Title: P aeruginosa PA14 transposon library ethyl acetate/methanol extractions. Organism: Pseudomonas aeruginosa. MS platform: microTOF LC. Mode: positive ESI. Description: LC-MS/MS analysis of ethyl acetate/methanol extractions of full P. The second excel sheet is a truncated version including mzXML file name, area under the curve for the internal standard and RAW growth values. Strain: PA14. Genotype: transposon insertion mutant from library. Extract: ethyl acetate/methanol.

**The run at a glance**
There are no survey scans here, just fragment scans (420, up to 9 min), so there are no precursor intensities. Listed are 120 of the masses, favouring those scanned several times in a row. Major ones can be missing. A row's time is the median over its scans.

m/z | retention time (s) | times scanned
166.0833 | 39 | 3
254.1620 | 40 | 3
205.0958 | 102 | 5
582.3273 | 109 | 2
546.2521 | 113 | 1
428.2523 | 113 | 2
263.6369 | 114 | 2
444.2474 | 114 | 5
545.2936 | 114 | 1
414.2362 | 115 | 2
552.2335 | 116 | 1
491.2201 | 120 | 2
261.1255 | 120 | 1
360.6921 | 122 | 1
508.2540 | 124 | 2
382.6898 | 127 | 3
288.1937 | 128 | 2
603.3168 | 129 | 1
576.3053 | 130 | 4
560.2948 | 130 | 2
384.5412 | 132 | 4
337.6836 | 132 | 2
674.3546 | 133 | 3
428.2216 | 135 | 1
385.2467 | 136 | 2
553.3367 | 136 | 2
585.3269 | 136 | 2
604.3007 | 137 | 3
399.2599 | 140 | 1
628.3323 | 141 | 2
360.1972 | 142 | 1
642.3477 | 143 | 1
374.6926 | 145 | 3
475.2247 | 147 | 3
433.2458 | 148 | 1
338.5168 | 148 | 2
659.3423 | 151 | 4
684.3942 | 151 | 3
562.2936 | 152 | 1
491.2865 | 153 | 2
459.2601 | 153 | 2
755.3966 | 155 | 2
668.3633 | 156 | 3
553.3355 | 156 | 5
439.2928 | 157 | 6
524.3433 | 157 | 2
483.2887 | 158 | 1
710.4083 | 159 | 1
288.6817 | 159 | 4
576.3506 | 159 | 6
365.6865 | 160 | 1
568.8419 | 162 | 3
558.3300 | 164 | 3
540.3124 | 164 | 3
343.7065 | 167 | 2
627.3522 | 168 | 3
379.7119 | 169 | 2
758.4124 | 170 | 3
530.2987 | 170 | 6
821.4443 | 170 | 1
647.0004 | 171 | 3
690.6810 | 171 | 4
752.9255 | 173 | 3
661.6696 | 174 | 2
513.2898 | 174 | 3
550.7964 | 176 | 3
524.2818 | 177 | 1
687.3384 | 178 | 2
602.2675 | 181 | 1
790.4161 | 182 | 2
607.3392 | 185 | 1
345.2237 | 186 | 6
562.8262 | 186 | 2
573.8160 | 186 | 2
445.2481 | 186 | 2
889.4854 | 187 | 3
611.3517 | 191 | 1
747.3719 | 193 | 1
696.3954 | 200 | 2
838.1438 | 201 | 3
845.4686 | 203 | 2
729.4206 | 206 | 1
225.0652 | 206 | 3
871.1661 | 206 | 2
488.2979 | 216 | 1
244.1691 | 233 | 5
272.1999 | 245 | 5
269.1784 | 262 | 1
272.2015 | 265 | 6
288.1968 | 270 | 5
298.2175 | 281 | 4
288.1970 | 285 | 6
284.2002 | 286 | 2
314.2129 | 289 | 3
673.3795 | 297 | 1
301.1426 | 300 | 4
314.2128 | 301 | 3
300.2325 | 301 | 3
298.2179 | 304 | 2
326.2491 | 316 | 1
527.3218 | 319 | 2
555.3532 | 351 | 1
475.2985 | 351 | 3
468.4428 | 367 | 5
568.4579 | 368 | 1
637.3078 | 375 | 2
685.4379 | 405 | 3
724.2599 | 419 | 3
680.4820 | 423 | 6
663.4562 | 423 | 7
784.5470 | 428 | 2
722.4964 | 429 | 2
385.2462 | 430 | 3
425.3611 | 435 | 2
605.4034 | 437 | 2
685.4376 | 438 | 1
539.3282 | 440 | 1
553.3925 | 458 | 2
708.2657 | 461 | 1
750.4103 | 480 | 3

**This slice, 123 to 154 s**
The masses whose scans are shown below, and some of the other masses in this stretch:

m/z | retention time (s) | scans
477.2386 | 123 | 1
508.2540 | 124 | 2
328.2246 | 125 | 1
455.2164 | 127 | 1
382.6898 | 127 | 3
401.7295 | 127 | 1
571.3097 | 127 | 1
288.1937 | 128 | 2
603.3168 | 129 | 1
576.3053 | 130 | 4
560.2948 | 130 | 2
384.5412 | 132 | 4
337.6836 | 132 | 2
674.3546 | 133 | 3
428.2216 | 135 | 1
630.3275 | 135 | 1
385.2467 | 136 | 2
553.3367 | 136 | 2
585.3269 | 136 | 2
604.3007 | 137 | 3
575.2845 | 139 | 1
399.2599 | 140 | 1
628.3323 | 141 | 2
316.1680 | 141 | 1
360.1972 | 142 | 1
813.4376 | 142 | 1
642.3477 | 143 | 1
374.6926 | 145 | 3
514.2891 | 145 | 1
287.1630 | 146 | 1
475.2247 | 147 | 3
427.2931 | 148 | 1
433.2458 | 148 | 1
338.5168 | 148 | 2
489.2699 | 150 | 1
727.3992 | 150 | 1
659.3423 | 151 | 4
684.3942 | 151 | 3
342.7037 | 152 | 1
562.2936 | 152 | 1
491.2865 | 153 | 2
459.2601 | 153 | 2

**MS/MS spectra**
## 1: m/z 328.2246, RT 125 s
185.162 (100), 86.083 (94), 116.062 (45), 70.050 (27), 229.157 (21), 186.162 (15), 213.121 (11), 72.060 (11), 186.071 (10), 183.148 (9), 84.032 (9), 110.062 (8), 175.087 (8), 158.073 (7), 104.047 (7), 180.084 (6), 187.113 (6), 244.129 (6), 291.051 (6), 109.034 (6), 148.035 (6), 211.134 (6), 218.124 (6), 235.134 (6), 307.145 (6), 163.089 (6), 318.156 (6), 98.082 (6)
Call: Best ion formula, uncertain: C16H30N3O4+. This scan alone may not settle the call. (p = 0.78).
Peaks: 110.062: C6H8NO+ | 148.035: C3H6N3O4+ (loss of C13H24) | 175.087: C10H11N2O+ | 183.148: C10H19N2O+ (loss of C6H11NO3) | 187.113: C13H15O+ | 211.134: C12H19O3+ (loss of C4H11N3O) | 235.134: C14H19O3+ | 244.129: C10H18N3O4+ (loss of C6H12)
Ranked candidates for C16H29N3O4 [M+H]+: 0.11 CCC(C)C(NC(=O)C1CCCN1C(=O)C(N)C(C)C)C(=O)O | 0.10 Diprotin B, CC(C)CC(NC(=O)C1CCCN1C(=O)C(N)C(C)C)C(=O)O | 0.05 Ile-Pro-Val, CCC(C)C(N)C(=O)N1CCCC1C(=O)NC(C(=O)O)C(C)C | 0.74 not listed

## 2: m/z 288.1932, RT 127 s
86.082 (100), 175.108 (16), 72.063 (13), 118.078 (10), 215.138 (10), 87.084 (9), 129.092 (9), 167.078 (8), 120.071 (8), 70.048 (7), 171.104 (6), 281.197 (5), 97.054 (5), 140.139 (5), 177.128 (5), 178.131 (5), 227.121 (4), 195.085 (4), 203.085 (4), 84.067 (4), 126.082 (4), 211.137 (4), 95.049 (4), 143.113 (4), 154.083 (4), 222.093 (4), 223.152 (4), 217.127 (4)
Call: Ion C13H26N3O4+, likely [M+H]+ of C13H25N3O4; structure open. (p = 0.86). Class: Polypeptides. This scan alone may not settle the call.
Peaks: 129.092: C7H13O2+ (loss of C6H13N3O2) | 175.108: C7H15N2O3+ (loss of C6H11NO) | 177.128: C12H17O+ | 215.138: C10H19N2O3+ (loss of C3H7NO)
Ranked candidates for C13H25N3O4 [M+H]+: 0.22 Leu-Gly-Val, CC(C)CC(N)C(=O)NCC(=O)NC(C(=O)O)C(C)C | 0.14 Ile-Gly-Val, CCC(C)C(N)C(=O)NCC(=O)NC(C(=O)O)C(C)C | 0.64 not listed

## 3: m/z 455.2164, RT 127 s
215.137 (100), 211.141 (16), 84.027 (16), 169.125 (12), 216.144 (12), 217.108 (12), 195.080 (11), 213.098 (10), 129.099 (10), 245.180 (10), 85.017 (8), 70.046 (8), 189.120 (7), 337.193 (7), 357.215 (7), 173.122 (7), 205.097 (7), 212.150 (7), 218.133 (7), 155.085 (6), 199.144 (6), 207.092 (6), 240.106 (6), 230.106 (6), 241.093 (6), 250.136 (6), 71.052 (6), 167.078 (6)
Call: Ion C20H31N4O8+, likely [M+H]+ of C20H30N4O8; structure open. (p = 0.89). Class: Polypeptides. This scan alone may not settle the call.
Peaks: 155.085: C12H11+ | 195.080: C14H11O+ | 199.144: C10H19N2O2+ | 205.097: C11H13N2O2+ | 207.092: C14H11N2+ | 211.141: C6H19N4O4+ | 215.137: C10H19N2O3+ | 240.106: C8H18NO7+ | 250.136: C16H16N3+ | 357.215: C16H29N4O5+ (loss of C4H2O3)
Ranked candidates for C20H30N4O8 [M+H]+: 0.18 CC(C)C(NC(=O)C1CCCN1C(=O)C(CCC(=O)O)NC(=O)C1CCC(=O)N1)C(=O)O (in silico) | 0.82 not listed

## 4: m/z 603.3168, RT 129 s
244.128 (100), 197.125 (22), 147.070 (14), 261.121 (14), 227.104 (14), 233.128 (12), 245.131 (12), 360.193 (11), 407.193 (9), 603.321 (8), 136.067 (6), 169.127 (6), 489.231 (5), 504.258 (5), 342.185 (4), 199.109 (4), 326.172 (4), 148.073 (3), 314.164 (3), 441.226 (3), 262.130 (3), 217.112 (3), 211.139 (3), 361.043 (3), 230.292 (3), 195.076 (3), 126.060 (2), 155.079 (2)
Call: Best ion formula, uncertain: C29H43N6O8+. This scan alone may not settle the call. (p = 0.61).
Peaks: 197.125: C5H17N4O4+ | 233.128: C13H17N2O2+ | 244.128: C10H18N3O4+ | 489.231: C24H33N4O7+ (loss of C5H10N2O)
Ranked candidates for C29H42N6O8 [M+H]+: 0.41 CC(C)C(N)C(=O)N1CCCC1C(=O)NC(Cc1ccc(O)cc1)C(=O)N1CCCC1C(=O)NC(CCC(N)=O)C(=O)O | 0.59 not listed

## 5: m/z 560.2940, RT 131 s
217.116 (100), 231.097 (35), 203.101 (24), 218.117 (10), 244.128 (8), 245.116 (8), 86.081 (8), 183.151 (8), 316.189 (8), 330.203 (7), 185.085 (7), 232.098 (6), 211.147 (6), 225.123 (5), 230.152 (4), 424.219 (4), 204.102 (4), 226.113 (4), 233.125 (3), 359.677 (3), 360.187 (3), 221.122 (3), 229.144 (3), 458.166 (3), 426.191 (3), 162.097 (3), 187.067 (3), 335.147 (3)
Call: Best ion formula, uncertain: C24H42N5O10+. This scan alone may not settle the call. (p = 0.59).
Peaks: 183.151: C10H19N2O+ | 225.123: C11H17N2O3+ | 231.097: C9H15N2O5+

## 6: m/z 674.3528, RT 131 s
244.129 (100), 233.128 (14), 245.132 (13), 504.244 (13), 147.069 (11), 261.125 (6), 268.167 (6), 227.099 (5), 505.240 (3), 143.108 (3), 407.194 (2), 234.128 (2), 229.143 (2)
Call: Ion C30H49N7NaO9+, likely [M+Na]+ of C30H49N7O9; structure open. This ion alone may not settle the call. (p = 0.75)

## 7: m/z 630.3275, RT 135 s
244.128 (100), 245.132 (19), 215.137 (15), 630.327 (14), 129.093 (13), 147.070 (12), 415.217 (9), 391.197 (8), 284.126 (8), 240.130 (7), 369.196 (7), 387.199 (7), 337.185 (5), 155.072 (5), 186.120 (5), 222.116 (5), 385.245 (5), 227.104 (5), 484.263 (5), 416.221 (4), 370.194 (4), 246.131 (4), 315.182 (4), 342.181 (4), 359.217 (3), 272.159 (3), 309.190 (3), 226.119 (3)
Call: Ion C30H44N7O8+, likely [M+H]+ of C30H43N7O8; structure open. (p = 0.89). Class: Polypeptides. This scan alone may not settle the call.
Peaks: 129.093: C7H13O2+ | 155.072: C8H11O3+ | 240.130: C6H18N5O5+ | 415.217: C18H31N4O7+ | 630.327: C30H44N7O8+ (precursor)
Ranked candidates for C30H43N7O8 [M+H]+: 0.18 NCCCCC(NC(=O)C1CCC(=O)N1)C(=O)NC(Cc1ccccc1)C(=O)N1CCCC1C(=O)NC(CCC(N)=O)C(=O)O (in silico) | 0.82 not listed

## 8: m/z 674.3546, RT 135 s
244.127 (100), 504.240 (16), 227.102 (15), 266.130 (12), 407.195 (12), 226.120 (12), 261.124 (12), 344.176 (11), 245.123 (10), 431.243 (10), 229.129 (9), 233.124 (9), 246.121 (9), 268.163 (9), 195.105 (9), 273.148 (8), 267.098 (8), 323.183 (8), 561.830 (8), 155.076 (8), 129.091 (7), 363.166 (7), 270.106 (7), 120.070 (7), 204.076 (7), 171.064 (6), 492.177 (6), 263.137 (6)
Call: Ion C32H48N7O9+, likely [M+H]+ of C32H47N7O9; structure open. This scan alone may not settle the call. (p = 0.77).
Peaks: 129.091: C7H13O2+ | 204.076: C10H10N3O2+ | 226.120: C10H16N3O3+ | 229.129: C9H17N4O3+ | 233.124: C8H17N4O4+ | 266.130: C16H16N3O+ | 492.177: C21H26N5O9+ (loss of C11H22N2)

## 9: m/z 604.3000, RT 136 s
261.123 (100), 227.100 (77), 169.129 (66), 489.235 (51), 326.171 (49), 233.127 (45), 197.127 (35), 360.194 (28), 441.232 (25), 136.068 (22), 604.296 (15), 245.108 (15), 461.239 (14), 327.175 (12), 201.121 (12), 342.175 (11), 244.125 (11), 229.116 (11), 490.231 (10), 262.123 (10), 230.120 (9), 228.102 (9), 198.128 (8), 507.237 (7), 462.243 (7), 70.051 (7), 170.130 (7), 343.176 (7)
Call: Ion C29H42N5O9+, likely [M+H]+ of C29H41N5O9; structure open. This scan alone may not settle the call. (p = 0.89).
Peaks: 230.120: C14H16NO2+ | 233.127: C13H17N2O2+ | 244.125: C5H18N5O6+ | 261.123: C14H17N2O3+ | 262.123: C18H16NO+ | 489.235: C24H33N4O7+ (loss of C5H9NO2) | 507.237: C25H35N2O9+ (loss of C4H7N3) | 604.296: C29H42N5O9+ (precursor)
Ranked candidates for C29H41N5O9 [M+H]+: 0.43 beta-casochemotide-1, CC(C)C(NC(=O)C1CCCN1C(=O)C(N)Cc1ccc(O)cc1)C(=O)NC(CCC(=O)O)C(=O)N1CCCC1C(=O)O | 0.57 not listed

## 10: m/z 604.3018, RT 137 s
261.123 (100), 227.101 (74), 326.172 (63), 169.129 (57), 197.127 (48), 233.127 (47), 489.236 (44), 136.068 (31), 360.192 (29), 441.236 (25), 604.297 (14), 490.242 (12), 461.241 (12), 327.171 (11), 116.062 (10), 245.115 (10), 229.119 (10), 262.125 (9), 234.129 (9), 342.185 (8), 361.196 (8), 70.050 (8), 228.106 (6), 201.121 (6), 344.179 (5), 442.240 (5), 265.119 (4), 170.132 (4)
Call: Ion C29H42N5O9+, likely [M+H]+ of C29H41N5O9; structure open. This scan alone may not settle the call. (p = 0.76).
Peaks: 227.101: C10H15N2O4+ | 229.119: C10H17N2O4+ | 233.127: C13H17N2O2+ | 261.123: C14H17N2O3+ | 489.236: C24H33N4O7+ (loss of C5H9NO2) | 604.297: C29H42N5O9+ (precursor)
Ranked candidates for C29H41N5O9 [M+H]+: 0.39 beta-casochemotide-1, CC(C)C(NC(=O)C1CCCN1C(=O)C(N)Cc1ccc(O)cc1)C(=O)NC(CCC(=O)O)C(=O)N1CCCC1C(=O)O | 0.61 not listed

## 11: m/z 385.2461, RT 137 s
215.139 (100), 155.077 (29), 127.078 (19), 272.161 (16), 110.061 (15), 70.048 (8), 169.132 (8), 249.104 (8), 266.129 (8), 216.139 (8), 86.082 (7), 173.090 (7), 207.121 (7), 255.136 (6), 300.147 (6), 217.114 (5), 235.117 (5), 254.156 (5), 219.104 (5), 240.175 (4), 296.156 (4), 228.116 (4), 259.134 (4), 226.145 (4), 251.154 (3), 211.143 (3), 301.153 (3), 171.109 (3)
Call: Ion C18H33N4O5+, likely [M+H]+ of C18H32N4O5; structure open. (p = 0.88). Class: Polypeptides. This scan alone may not settle the call.
Peaks: 110.061: C6H8NO+ | 169.132: C9H17N2O+ | 173.090: C7H13N2O3+ | 215.139: C10H19N2O3+ (loss of C8H14N2O2) | 240.175: C17H22N+ | 254.156: C17H20NO+ | 259.134: C16H19O3+ | 272.161: C12H22N3O4+ (loss of C6H11NO)
Ranked candidates for C18H32N4O5 [M+H]+: 0.08 CC(C)CC(N)C(=O)NCC(=O)N1CCCC1C(=O)NC(C(=O)O)C(C)C (in silico) | 0.06 CCC(C)C(N)C(=O)NCC(=O)N1CCCC1C(=O)NC(C(=O)O)C(C)C (in silico) | 0.86 not listed

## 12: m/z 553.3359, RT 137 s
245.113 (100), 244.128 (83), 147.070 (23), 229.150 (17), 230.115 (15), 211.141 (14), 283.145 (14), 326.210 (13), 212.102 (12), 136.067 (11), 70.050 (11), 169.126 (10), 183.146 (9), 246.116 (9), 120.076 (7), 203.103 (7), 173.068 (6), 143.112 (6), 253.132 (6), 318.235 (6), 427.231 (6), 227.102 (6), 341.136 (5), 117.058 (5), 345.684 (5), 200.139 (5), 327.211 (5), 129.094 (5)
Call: Ion C26H45N6O7+, likely [M+H]+ of C26H44N6O7; structure open. This scan alone may not settle the call. (p = 0.91).
Peaks: 120.076: C3H10N3O2+ | 173.068: C5H9N4O3+ | 200.139: C9H18N3O2+ | 211.141: C6H19N4O4+ | 212.102: C9H14N3O3+ | 244.128: C10H18N3O4+ | 341.136: C15H21N2O7+

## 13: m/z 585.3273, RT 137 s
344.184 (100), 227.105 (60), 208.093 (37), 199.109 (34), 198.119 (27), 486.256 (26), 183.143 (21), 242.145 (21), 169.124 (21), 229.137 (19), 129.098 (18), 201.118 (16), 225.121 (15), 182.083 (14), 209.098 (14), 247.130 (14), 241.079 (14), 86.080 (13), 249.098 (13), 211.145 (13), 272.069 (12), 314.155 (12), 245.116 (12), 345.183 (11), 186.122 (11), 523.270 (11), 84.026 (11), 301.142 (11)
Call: Ion C26H45N6O9+, likely [M+H]+ of C26H44N6O9; structure open. This scan alone may not settle the call. (p = 0.91).
Peaks: 182.083: C9H12NO3+ | 199.109: C9H15N2O3+ | 208.093: C6H14N3O5+ | 211.145: C11H19N2O2+ | 225.121: C6H17N4O5+ | 242.145: C6H20N5O5+ | 486.256: C21H36N5O8+ (loss of C5H9NO)

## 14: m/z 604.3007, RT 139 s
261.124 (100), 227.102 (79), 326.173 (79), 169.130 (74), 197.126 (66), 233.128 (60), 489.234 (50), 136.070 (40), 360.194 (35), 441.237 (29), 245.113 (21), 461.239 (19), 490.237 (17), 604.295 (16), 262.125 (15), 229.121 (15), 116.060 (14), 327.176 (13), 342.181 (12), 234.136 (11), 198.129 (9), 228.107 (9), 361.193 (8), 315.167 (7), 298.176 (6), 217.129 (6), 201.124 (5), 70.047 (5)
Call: Likely beta-casochemotide-1, CC(C)C(NC(=O)C1CCCN1C(=O)C(N)Cc1ccc(O)cc1)C(=O)NC(CCC(=O)O)C(=O)N1CCCC1C(=O)O or a close isomer (C29H41N5O9, [M+H]+). (p = 0.72). Class: Polypeptides.
Peaks: 136.070: C3H10N3O3+ | 201.124: C9H17N2O3+ | 217.129: C8H17N4O3+ | 227.102: C10H15N2O4+ | 229.121: C15H17O2+ | 233.128: C13H17N2O2+ | 234.136: C11H16N5O+ | 245.113: C10H17N2O5+ | 261.124: C14H17N2O3+ | 298.176: C14H24N3O4+ | 342.181: C19H24N3O3+ | 489.234: C24H33N4O7+ (loss of C5H9NO2) | 604.295: C29H42N5O9+ (precursor)

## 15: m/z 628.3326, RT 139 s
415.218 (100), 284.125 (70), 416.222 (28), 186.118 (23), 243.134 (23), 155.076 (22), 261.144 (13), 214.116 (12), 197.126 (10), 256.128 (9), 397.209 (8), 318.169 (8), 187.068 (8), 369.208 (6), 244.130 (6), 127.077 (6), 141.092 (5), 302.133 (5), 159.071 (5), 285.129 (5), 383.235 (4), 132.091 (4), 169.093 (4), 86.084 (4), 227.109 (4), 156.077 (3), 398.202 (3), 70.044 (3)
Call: Ion C27H46N7O10+, likely [M+H]+ of C27H45N7O10; structure open. This scan alone may not settle the call. (p = 0.90).
Peaks: 127.077: C7H11O2+ | 141.092: C8H13O2+ | 197.126: C5H17N4O4+

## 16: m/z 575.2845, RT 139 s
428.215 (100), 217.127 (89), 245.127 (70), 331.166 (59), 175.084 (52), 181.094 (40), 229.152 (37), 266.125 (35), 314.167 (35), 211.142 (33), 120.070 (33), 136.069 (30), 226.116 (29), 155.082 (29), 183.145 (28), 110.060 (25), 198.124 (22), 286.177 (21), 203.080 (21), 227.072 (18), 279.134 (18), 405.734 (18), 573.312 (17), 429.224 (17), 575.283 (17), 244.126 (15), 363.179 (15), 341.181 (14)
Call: Likely NC(=O)CCC(NC(=O)C1CCCN1C(=O)C1CCCN1C(=O)C(N)Cc1ccccc1)C(=O)NC(CO)C(=O)O or a close isomer (C27H38N6O8, [M+H]+). (p = 0.71). Class: Polypeptides. This scan alone may not settle the call.
Peaks: 110.060: C6H8NO+ | 155.082: C7H11N2O2+ | 175.084: C5H11N4O3+ | 198.124: C9H16N3O2+ | 429.224: C21H29N6O4+ (loss of C6H10O4) | 575.283: C27H39N6O8+ (precursor)

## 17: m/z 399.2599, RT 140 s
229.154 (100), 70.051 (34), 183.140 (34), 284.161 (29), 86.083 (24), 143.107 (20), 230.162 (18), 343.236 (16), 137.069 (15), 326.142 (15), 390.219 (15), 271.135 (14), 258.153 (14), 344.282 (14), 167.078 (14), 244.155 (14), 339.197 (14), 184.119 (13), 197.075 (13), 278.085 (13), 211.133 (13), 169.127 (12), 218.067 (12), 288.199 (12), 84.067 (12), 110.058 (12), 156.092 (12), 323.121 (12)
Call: Best ion formula, uncertain: C19H35N4O5+. This scan alone may not settle the call. (p = 0.86).
Peaks: 137.069: C7H9N2O+ | 143.107: C8H15O2+ | 211.133: C12H19O3+ (loss of C7H16N4O2) | 229.154: C11H21N2O3+ (loss of C8H14N2O2) | 244.155: C12H22NO4+ (loss of C7H13N3O) | 288.199: C18H26NO2+ | 343.236: C16H31N4O4+ (loss of C3H4O)
Ranked candidates for C19H34N4O5 [M+H]+: 0.12 CCC(C)C(NC(=O)C1CCCN1C(=O)C(NC(=O)C(C)N)C(C)C)C(=O)O | 0.88 not listed

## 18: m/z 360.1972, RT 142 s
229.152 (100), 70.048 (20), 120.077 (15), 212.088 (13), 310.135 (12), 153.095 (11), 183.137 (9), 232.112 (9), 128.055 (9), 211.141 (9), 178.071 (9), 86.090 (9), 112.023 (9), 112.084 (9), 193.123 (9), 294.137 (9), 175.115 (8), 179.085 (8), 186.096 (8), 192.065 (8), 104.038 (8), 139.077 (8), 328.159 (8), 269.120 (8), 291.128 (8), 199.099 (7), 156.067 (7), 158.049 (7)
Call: Best ion formula, uncertain: C16H30N3O4S+. This scan alone may not settle the call. (p = 0.68).
Peaks: 112.023: C5H6NS+ | 120.077: C3H10N3O2+ | 128.055: C6H10NS+ | 139.077: C8H11O2+ | 175.115: C9H19OS+ (loss of C7H11N3O3) | 183.137: C11H19O2+ (loss of C5H11N3O2S) | 186.096: C9H16NOS+ (loss of C7H14N2O3) | 192.065: C10H10NO3+ | 229.152: C11H21N2O3+ (loss of C5H9NOS) | 232.112: C9H18N3O2S+ (loss of C7H12O2) | 269.120: C14H21O3S+ (loss of C2H9N3O)
Ranked candidates for C16H29N3O4S [M+H]+: 0.20 Met-Pro-Ile, CCC(C)C(NC(=O)C1CCCN1C(=O)C(N)CCSC)C(=O)O | 0.13 CSCCC(N)C(=O)N1CCC(C(=O)NC(C(=O)O)C(C)C)CC1 | 0.07 Met-Pro-Leu, CSCCC(N)C(=O)N1CCCC1C(=O)NC(CC(C)C)C(=O)O | 0.60 not listed

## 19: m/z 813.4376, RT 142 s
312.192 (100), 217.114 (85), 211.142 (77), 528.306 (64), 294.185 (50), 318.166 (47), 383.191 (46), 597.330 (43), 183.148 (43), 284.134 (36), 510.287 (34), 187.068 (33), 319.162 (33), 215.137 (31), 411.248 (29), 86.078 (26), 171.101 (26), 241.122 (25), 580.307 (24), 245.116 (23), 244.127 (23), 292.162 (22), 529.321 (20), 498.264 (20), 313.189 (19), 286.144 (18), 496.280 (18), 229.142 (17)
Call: Ion C36H61N8O13+, likely [M+H]+ of C36H60N8O13; structure open. This scan alone may not settle the call. (p = 0.82).
Peaks: 171.101: C9H15O3+ | 292.162: C10H22N5O5+

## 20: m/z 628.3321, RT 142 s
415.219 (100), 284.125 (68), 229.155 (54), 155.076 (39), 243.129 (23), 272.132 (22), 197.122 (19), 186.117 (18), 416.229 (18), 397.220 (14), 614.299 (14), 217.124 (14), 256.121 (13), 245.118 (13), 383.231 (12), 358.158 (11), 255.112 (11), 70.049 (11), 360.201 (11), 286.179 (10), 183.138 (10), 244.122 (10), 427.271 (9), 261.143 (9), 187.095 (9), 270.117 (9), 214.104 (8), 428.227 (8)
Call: Ion C27H46N7O10+, likely [M+H]+ of C27H45N7O10; structure open. This scan alone may not settle the call. (p = 0.91).
Peaks: 183.138: C11H19O2+ | 217.124: C14H17O2+ | 229.155: C11H21N2O3+ | 243.129: C6H19N4O6+ | 244.122: C12H14N5O+ | 255.112: C15H15N2O2+ | 256.121: C13H14N5O+ | 261.143: C11H21N2O5+

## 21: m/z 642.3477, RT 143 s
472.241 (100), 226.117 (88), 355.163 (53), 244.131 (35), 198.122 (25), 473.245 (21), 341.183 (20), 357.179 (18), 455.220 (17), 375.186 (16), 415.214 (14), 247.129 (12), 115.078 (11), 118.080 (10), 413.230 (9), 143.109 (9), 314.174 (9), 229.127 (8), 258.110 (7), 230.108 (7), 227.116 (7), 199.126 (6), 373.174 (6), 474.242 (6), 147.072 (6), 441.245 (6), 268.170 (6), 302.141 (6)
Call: Ion C28H48N7O10+, likely [M+H]+ of C28H47N7O10; structure open. This scan alone may not settle the call. (p = 0.87).
Peaks: 226.117: C10H16N3O3+ | 474.242: C21H36N3O9+ (loss of C7H12N4O)

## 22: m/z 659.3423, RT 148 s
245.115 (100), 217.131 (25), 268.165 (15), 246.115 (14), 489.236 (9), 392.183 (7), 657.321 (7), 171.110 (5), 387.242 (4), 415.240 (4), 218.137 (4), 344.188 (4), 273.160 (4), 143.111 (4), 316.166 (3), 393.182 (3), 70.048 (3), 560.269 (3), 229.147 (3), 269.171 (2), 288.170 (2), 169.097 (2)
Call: Likely CC(NC(=O)C(N)C(C)C)C(=O)N1CCCC1C(=O)NC(Cc1ccccc1)C(=O)N1CCCC1C(=O)NC(CCC(=O)O)C(=O)O or a close isomer (C32H46N6O9, [M+H]+). (p = 0.78).
Peaks: 217.131: C8H17N4O3+

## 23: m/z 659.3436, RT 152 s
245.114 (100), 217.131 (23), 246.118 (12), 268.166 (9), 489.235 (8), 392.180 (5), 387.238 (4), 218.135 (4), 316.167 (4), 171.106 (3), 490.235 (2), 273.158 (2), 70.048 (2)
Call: Likely CC(NC(=O)C(N)C(C)C)C(=O)N1CCCC1C(=O)NC(Cc1ccccc1)C(=O)N1CCCC1C(=O)NC(CCC(=O)O)C(=O)O or a close isomer (C32H46N6O9, [M+H]+). (p = 0.79).
Peaks: 268.166: C13H22N3O3+

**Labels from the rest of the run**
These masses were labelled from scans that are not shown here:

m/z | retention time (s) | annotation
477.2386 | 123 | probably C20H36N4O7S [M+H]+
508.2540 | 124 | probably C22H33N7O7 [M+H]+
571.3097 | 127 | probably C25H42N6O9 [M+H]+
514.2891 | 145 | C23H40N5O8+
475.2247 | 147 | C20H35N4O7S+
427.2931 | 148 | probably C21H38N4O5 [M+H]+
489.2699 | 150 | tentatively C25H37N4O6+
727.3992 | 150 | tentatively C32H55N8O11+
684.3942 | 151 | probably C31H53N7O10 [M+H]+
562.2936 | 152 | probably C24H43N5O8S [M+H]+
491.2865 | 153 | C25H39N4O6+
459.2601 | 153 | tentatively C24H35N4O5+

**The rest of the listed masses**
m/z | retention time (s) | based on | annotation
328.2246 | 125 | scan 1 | tentatively C16H30N3O4+
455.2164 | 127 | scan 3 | probably C20H30N4O8 [M+H]+
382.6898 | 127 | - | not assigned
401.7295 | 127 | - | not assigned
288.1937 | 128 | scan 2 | probably C13H25N3O4 [M+H]+
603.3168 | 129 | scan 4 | tentatively C29H43N6O8+
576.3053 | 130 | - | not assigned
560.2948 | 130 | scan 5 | tentatively C24H42N5O10+
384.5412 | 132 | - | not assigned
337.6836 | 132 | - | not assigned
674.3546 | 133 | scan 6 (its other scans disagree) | probably C30H49N7O9 [M+Na]+
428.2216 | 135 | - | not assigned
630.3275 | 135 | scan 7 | probably C30H43N7O8 [M+H]+
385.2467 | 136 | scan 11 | probably C18H32N4O5 [M+H]+
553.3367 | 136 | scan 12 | probably C26H44N6O7 [M+H]+
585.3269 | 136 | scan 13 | probably C26H44N6O9 [M+H]+
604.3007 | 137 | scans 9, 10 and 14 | likely beta-casochemotide-1 or an isomer, C29H41N5O9 [M+H]+
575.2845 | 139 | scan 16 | likely NC(=O)CCC(NC(=O)C1CCCN1C(=O)C1CCCN1C(=O)C(N)Cc1ccccc1)C(=O)NC(CO)C(=O)O or an isomer, C27H38N6O8 [M+H]+
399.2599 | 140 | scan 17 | tentatively C19H35N4O5+
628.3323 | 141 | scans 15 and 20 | probably C27H45N7O10 [M+H]+
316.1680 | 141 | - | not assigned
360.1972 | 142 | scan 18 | tentatively C16H30N3O4S+
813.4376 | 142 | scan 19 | probably C36H60N8O13 [M+H]+
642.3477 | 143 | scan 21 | probably C28H47N7O10 [M+H]+
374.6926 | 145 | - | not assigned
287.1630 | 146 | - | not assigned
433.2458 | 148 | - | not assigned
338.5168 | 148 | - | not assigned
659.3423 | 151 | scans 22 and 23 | likely CC(NC(=O)C(N)C(C)C)C(=O)N1CCCC1C(=O)NC(Cc1ccccc1)C(=O)N1CCCC1C(=O)NC(CCC(=O)O)C(=O)O or an isomer, C32H46N6O9 [M+H]+
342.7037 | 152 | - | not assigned